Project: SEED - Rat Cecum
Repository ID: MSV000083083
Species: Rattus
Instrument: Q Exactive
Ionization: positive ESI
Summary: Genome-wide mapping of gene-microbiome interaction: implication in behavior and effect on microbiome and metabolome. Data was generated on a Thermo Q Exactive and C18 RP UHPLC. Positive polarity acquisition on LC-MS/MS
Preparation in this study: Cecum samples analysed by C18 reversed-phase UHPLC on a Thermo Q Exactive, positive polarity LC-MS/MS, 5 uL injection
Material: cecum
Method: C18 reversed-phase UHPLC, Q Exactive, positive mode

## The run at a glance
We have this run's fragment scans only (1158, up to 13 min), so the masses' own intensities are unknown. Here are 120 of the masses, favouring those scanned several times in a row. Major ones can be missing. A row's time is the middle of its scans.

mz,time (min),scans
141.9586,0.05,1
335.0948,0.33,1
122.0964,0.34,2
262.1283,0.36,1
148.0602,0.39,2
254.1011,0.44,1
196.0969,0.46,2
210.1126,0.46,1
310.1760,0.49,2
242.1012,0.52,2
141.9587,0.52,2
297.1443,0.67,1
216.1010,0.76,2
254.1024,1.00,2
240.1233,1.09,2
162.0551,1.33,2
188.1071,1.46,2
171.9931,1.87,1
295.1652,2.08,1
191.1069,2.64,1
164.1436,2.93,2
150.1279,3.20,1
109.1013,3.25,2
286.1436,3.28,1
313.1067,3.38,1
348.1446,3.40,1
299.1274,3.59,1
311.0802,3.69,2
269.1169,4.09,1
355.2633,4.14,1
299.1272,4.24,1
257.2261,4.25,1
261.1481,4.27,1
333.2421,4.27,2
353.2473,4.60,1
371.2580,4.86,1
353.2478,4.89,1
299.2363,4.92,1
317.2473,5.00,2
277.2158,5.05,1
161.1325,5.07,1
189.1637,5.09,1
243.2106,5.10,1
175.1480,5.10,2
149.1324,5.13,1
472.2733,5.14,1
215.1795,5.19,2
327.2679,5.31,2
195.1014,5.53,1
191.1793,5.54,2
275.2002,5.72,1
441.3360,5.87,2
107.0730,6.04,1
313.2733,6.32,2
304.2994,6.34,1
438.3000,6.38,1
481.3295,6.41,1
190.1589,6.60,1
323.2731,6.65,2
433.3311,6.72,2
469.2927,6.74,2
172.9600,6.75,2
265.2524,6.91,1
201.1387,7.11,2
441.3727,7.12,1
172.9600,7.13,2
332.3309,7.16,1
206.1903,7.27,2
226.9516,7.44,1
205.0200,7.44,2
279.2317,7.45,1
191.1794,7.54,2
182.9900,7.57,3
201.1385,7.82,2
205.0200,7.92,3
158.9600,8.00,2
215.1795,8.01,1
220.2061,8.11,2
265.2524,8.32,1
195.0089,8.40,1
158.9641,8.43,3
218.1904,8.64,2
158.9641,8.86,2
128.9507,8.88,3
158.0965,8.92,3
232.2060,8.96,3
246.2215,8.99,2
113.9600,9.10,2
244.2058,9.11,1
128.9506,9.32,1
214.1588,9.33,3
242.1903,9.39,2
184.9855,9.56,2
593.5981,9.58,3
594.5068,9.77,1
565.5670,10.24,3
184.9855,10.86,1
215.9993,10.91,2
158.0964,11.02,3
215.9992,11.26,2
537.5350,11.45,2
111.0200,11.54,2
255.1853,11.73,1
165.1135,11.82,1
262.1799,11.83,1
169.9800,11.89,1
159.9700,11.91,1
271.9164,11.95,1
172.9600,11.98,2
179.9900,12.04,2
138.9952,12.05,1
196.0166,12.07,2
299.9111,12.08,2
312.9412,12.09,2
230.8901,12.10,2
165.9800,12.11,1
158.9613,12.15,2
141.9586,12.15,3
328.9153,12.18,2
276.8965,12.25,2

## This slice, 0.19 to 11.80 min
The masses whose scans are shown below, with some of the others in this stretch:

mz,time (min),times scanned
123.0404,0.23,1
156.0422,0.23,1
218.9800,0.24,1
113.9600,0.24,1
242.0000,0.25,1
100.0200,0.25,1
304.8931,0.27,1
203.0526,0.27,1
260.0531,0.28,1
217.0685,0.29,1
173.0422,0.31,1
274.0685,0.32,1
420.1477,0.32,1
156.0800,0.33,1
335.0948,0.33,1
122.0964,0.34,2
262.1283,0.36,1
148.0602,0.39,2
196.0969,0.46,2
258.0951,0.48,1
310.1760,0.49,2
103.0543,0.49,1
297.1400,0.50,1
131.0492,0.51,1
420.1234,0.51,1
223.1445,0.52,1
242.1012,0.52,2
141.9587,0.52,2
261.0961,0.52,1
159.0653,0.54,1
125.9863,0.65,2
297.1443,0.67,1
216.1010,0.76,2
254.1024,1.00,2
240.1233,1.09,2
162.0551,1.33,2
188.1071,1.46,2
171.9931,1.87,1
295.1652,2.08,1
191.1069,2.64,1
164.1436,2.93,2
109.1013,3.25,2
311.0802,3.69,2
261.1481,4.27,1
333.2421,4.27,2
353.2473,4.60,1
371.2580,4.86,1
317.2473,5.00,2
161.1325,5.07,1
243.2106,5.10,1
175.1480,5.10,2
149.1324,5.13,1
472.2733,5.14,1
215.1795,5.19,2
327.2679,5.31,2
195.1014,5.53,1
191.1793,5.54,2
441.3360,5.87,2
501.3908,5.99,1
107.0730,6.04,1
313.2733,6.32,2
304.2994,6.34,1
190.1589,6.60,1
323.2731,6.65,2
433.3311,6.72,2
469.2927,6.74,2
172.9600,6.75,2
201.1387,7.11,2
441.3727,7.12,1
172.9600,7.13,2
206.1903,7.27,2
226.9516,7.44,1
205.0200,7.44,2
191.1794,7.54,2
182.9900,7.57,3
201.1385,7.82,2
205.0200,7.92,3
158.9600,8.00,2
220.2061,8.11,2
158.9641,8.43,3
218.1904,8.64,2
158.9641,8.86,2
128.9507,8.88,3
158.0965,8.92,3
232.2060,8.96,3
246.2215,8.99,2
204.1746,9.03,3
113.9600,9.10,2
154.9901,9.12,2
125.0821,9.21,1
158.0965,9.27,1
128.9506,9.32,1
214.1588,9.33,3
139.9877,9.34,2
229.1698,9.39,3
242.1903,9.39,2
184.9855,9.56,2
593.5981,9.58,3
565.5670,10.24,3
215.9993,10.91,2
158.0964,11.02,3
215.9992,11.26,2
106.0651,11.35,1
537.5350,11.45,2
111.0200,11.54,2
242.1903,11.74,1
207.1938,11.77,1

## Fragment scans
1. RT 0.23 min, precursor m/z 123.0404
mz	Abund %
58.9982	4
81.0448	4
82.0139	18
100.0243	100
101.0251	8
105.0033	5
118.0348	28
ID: Reads as magnesium adduct ion (MgC4H7N2O+). (p = 0.89)

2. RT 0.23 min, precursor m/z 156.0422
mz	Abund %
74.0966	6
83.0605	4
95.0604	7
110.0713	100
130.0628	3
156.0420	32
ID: Reads as inorganic or metal-containing ion. A better scan would help confirm this. (p = 0.78)

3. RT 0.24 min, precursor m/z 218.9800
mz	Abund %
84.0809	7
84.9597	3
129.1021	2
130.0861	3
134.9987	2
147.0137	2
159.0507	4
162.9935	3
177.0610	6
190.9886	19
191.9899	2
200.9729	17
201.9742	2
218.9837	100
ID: Reads as inorganic or metal-containing ion. A better scan would help confirm this. (p = 0.78)

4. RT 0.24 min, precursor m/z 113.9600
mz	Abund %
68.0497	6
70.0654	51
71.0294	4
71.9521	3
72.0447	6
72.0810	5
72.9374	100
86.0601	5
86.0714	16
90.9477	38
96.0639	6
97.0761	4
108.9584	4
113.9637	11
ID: Reads as inorganic or metal-containing ion. (p = 0.80)

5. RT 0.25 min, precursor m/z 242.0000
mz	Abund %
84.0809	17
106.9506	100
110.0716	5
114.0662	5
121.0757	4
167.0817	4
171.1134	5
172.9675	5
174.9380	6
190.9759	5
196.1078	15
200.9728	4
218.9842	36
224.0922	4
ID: Reads as inorganic or metal-containing ion. A better scan would help confirm this. (p = 0.78)

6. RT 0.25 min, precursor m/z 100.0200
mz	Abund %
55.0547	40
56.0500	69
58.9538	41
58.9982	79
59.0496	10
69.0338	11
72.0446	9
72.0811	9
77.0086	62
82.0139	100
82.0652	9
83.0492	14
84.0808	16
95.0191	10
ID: No formula scored well. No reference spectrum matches.

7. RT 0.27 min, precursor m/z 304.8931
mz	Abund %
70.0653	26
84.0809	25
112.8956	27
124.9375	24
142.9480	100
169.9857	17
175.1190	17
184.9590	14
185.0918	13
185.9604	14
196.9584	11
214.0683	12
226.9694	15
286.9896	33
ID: Reads as inorganic or metal-containing ion. A better scan would help confirm this. (p = 0.76)

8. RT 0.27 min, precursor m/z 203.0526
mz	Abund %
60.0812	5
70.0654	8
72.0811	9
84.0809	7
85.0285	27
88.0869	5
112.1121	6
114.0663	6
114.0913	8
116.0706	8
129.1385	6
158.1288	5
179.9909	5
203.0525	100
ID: No formula scored well. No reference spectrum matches.

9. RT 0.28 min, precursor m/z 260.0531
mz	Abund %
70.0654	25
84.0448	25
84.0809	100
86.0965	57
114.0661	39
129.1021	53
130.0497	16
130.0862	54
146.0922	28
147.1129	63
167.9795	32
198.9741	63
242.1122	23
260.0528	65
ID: Best ion formula, uncertain: C11H11NNaO5+. This ion alone may not settle the call.

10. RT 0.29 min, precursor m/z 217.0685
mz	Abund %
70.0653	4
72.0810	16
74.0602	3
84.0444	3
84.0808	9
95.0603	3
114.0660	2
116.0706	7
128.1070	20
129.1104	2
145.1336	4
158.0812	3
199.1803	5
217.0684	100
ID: Low-mass fragments fit 114.0660 C4H8N3O+, 95.0603 C5H7N2+, 84.0444 C4H6NO+, 74.0602 C3H8NO+, 70.0653 C4H8N+. Often a marker: 70.0653 (proline immonium); isomers are possible. No formula scored well. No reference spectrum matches.

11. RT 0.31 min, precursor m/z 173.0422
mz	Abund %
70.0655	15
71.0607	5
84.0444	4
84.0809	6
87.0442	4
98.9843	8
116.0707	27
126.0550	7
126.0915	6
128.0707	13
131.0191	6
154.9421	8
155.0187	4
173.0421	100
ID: Low-mass fragments fit 87.0442 C4H7O2+. No formula scored well. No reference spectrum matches.

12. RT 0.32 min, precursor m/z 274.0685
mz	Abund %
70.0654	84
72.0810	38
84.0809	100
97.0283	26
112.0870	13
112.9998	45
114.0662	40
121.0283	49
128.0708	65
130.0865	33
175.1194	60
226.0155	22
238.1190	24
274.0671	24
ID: Tentatively Methyl 2-acetamido-2-deoxy-glucopyranoside, COC1OC(CO)C(O)C(O)C1NC(C)=O or a related isomer (C9H17NO6, [M+K]+). This ion alone may not settle the call. (p = 0.57).
Assigned peaks:
  274.0671 precursor
  130.0865 C6H12NO2+
  128.0708 C6H10NO2+
  121.0283 C7H5O2+
  112.9998 C3H6KO2+
  97.0283 C5H5O2+
  84.0809 C5H10N+
  72.0810 C4H10N+
  70.0654 C4H8N+

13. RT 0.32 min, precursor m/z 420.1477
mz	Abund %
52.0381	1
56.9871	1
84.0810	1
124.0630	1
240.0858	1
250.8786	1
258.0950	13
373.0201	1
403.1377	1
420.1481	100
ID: Best ion formula, uncertain: C15H27NNaO11+. A better scan would help confirm this. (p = 0.79).
Candidates for C15H27NO11 [M+Na]+, with the chance of each:
  COC1OC(CO)C(O)C(OC2OC(CO)C(O)C(O)C2O)C1NC(C)=O 12%
  beta-Galp-(1->4)-GlcpNAc-OMe, COC1OC(CO)C(OC2OC(CO)C(O)C(O)C2O)C(O)C1NC(C)=O 8%
  COCC1OC(O)C(NC(C)=O)C(OC2OC(CO)C(O)C(O)C2O)C1O 5%
  C=C(N)COCC1OC(OC2(CO)OC(CO)C(O)C2O)C(O)C(O)C1O 4%
  not listed 71%
Assigned peaks:
  420.1481 precursor
  258.0950 C9H17NNaO6+
  84.0810 C5H10N+

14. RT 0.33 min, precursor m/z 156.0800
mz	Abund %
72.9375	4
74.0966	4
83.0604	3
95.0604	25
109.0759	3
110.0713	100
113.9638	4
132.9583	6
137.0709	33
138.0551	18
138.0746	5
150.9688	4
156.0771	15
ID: No formula scored well. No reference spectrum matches.

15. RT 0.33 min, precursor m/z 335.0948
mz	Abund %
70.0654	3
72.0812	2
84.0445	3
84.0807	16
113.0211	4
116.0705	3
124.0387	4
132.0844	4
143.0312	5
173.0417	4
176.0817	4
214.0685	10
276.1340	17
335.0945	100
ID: Precursor loses C6H10O5 to 173.0417. Low-mass fragments fit 116.0705 C5H10NO2+, 84.0807 C5H10N+, 84.0445 C4H6NO+, 72.0812 C4H10N+, 70.0654 C4H8N+. Often a marker: 84.0807 (lysine or pipecolate immonium), 70.0654 (proline immonium); isomers are possible. No formula scored well. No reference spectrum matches.

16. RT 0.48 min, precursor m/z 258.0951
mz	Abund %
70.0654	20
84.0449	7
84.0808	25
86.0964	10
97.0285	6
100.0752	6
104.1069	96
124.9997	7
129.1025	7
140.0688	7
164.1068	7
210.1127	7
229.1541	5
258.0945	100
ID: Low-mass fragments fit 104.1069 C5H14NO+, 100.0752 C5H10NO+, 86.0964 C5H12N+, 84.0808 C5H10N+, 84.0449 C4H6NO+, 70.0654 C4H8N+. Often a marker: 104.1069 (choline), 84.0808 (lysine or pipecolate immonium), 70.0654 (proline immonium); isomers are possible. Candidate ion formulas, none certain: C15H16NOS+ 0.19. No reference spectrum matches.

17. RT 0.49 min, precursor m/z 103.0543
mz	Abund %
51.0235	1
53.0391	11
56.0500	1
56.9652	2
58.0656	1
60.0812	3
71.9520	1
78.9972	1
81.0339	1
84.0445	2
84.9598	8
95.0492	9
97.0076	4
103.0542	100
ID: Composition C8H7+; not identified further. A better scan would help confirm this.

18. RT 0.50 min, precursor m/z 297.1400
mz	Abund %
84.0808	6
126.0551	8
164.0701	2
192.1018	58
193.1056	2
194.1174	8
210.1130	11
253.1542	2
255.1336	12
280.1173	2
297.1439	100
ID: Low-mass fragments fit 126.0551 C6H8NO2+, 84.0808 C5H10N+. No formula scored well. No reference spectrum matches.

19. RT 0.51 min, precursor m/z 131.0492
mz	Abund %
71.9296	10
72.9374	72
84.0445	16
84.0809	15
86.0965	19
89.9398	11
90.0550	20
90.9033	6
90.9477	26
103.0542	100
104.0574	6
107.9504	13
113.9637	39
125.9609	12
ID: Precursor loses CO to 103.0542. Low-mass fragments fit 103.0542 C8H7+, 84.0809 C5H10N+. Often a marker: 84.0809 (lysine or pipecolate immonium); isomers are possible. No formula scored well. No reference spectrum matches.

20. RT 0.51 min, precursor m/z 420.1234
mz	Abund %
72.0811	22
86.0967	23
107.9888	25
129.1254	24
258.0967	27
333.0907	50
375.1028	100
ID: Precursor loses CH3NO to 375.1028. Low-mass fragments fit 86.0967 C5H12N+, 72.0811 C4H10N+. Often a marker: 86.0967 (leucine or isoleucine immonium); isomers are possible. No formula scored well. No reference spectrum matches.

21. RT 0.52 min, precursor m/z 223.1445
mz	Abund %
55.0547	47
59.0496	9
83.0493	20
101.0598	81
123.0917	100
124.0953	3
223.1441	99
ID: Best ion formula, uncertain: C12H19N2O2+. (p = 0.84).
Assigned peaks:
  223.1441 precursor
  123.0917 C7H11N2+
  101.0598 C5H9O2+
  83.0493 C5H7O+
  59.0496 C3H7O+
  55.0547 C4H7+

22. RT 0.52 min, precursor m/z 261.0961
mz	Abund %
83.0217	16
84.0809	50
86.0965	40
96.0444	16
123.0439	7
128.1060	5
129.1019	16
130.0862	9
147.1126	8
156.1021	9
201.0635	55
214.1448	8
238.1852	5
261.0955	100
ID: Best ion formula, uncertain: C14H14NO4+. What was isolated is the M+1 isotope of that ion.

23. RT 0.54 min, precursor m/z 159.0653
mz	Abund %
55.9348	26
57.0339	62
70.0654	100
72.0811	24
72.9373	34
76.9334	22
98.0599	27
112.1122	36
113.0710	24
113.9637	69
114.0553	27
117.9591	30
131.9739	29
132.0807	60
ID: Low-mass fragments fit 114.0553 C5H8NO2+, 113.0710 C5H9N2O+, 98.0599 C5H8NO+, 57.0339 C3H5O+. No formula scored well. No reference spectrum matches.

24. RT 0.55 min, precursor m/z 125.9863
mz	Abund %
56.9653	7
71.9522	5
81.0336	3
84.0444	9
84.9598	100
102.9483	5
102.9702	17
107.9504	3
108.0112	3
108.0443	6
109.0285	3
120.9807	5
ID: Reads as calcium adduct ion (CaC3H4NO2+). (p = 0.65)

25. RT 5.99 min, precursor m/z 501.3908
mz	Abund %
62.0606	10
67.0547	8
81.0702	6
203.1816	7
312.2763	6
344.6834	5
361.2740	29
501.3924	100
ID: Low-mass fragments fit 81.0702 C6H9+, 67.0547 C5H7+, 62.0606 C2H8NO+. No formula scored well. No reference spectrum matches.

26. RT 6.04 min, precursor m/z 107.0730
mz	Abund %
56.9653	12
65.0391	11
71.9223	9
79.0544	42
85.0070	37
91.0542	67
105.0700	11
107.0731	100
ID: Low-mass fragments fit 91.0542 C7H7+, 79.0544 C6H7+, 65.0391 C5H5+. Often a marker: 91.0542 (benzyl or tropylium); isomers are possible. No formula scored well. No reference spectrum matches.

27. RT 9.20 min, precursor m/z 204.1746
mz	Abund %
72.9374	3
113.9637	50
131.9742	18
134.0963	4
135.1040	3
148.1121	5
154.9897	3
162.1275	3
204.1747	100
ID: Best ion formula, uncertain: C14H22N+. This spectrum alone may not be enough to confirm it.

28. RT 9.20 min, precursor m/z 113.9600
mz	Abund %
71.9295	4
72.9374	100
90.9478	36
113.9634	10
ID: Reads as inorganic or metal-containing ion. (p = 0.80)

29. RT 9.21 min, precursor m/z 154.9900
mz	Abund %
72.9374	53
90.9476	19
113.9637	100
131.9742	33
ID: Reads as inorganic or metal-containing ion. (p = 0.80)

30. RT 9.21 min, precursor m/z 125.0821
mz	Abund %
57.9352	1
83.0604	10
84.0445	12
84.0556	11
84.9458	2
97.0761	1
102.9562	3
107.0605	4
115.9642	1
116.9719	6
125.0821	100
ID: Best ion formula, uncertain: C5H9N4+.

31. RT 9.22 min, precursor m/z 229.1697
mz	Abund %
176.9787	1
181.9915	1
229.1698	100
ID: Best ion formula, uncertain: C15H21N2+. A better scan would help confirm this.

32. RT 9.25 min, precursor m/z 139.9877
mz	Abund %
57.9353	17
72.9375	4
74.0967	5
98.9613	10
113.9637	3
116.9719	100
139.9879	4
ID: Reads as inorganic or metal-containing ion. A better scan would help confirm this. (p = 0.78)

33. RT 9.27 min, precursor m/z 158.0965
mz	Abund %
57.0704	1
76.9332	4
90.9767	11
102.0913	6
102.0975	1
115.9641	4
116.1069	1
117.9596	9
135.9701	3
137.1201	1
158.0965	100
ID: Reads as inorganic or metal-containing ion. A better scan would help confirm this. (p = 0.78)

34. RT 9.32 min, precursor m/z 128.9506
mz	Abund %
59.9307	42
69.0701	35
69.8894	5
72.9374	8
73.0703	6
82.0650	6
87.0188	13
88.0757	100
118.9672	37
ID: Reads as inorganic or metal-containing ion. A better scan would help confirm this. (p = 0.78)

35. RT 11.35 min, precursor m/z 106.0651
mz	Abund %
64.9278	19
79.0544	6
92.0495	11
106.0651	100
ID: Composition C7H8N+; not identified further.

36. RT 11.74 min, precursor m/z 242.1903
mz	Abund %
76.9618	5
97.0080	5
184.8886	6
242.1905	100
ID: Best ion formula, uncertain: C17H24N+.

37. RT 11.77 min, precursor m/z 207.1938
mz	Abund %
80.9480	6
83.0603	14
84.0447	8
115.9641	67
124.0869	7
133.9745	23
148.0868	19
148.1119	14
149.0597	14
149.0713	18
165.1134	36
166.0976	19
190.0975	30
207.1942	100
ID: No formula scored well. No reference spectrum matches.

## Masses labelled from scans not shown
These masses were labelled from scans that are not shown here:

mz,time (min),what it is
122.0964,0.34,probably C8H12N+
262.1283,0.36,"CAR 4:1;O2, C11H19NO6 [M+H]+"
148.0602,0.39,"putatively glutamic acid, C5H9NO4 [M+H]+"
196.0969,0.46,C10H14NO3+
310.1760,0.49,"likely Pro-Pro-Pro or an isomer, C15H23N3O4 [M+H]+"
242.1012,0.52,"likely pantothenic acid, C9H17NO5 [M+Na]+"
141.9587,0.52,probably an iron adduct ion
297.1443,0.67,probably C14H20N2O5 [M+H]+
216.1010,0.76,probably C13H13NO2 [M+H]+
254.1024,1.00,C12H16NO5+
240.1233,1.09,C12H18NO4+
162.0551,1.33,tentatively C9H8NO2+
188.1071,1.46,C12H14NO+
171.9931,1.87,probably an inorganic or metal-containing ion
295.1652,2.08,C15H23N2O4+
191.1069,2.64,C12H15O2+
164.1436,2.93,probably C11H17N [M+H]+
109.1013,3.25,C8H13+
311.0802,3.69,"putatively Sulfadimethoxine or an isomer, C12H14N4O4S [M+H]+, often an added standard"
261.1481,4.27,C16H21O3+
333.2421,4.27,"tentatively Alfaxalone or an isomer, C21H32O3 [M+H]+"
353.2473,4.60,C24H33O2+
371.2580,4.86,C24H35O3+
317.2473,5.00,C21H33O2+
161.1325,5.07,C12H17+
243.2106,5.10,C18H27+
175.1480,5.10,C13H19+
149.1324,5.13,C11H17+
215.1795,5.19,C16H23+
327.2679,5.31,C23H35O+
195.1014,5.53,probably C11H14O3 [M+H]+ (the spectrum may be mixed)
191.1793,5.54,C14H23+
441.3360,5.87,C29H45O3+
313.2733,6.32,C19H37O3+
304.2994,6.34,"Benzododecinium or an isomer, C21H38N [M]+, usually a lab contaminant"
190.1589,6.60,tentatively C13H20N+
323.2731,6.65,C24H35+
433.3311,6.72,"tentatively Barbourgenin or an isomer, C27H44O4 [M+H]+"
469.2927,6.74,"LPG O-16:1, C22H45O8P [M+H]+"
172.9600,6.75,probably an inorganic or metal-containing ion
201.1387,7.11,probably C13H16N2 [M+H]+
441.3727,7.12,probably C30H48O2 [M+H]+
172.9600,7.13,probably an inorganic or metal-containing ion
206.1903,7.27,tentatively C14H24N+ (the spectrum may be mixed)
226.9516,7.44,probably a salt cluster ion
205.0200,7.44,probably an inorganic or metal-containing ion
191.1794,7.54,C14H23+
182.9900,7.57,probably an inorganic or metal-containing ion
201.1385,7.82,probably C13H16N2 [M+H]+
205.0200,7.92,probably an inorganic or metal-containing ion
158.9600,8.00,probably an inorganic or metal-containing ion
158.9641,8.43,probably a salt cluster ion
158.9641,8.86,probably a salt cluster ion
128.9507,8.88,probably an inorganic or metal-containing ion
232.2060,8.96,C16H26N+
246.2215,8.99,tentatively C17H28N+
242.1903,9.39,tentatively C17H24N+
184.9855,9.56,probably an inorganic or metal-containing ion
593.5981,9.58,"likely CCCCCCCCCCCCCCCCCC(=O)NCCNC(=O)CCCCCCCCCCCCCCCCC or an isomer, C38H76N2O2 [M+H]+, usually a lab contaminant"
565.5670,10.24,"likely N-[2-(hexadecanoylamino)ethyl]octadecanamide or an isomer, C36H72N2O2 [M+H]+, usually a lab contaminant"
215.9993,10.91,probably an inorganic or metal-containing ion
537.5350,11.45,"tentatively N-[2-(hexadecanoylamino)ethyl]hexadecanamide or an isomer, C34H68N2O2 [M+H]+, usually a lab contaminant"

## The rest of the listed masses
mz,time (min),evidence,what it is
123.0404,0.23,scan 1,probably a magnesium adduct ion
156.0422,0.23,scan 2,probably an inorganic or metal-containing ion
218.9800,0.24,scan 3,probably an inorganic or metal-containing ion
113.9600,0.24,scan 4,probably an inorganic or metal-containing ion
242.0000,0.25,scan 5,probably an inorganic or metal-containing ion
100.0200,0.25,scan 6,unknown
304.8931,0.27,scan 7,probably an inorganic or metal-containing ion
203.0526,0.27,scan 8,unknown
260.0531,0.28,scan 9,tentatively C11H11NNaO5+
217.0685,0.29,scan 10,unknown
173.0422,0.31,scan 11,unknown
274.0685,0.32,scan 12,"tentatively Methyl 2-acetamido-2-deoxy-glucopyranoside or an isomer, C9H17NO6 [M+K]+"
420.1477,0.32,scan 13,tentatively C15H27NNaO11+
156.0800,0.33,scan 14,unknown
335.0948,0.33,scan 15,unknown
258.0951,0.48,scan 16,unknown
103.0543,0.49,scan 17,probably C8H7+
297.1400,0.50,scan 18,unknown
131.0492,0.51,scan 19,unknown
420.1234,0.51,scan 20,unknown
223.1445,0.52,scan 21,tentatively C12H19N2O2+
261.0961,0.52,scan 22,perhaps an isotope peak of C14H14NO4+
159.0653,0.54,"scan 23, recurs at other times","unknown (perhaps background, or a peak's tail)"
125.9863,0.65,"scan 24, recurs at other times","probably a calcium adduct ion (perhaps background, or a peak's tail)"
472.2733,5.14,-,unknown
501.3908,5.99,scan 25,unknown
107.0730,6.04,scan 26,unknown
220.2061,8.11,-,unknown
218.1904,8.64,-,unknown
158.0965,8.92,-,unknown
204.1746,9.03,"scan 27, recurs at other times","tentatively C14H22N+ (perhaps background, or a peak's tail)"
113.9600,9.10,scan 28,probably an inorganic or metal-containing ion
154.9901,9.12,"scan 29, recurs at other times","probably an inorganic or metal-containing ion (perhaps background, or a peak's tail)"
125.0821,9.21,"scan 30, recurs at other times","tentatively C5H9N4+ (perhaps background, or a peak's tail)"
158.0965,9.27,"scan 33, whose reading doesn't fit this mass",unknown
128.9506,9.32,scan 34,probably an inorganic or metal-containing ion
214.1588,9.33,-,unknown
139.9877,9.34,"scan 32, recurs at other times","probably an inorganic or metal-containing ion (perhaps background, or a peak's tail)"
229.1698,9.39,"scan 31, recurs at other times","tentatively C15H21N2+ (perhaps background, or a peak's tail)"
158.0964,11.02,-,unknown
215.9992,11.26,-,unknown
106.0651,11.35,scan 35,probably C7H8N+
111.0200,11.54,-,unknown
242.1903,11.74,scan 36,tentatively C17H24N+
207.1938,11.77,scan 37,unknown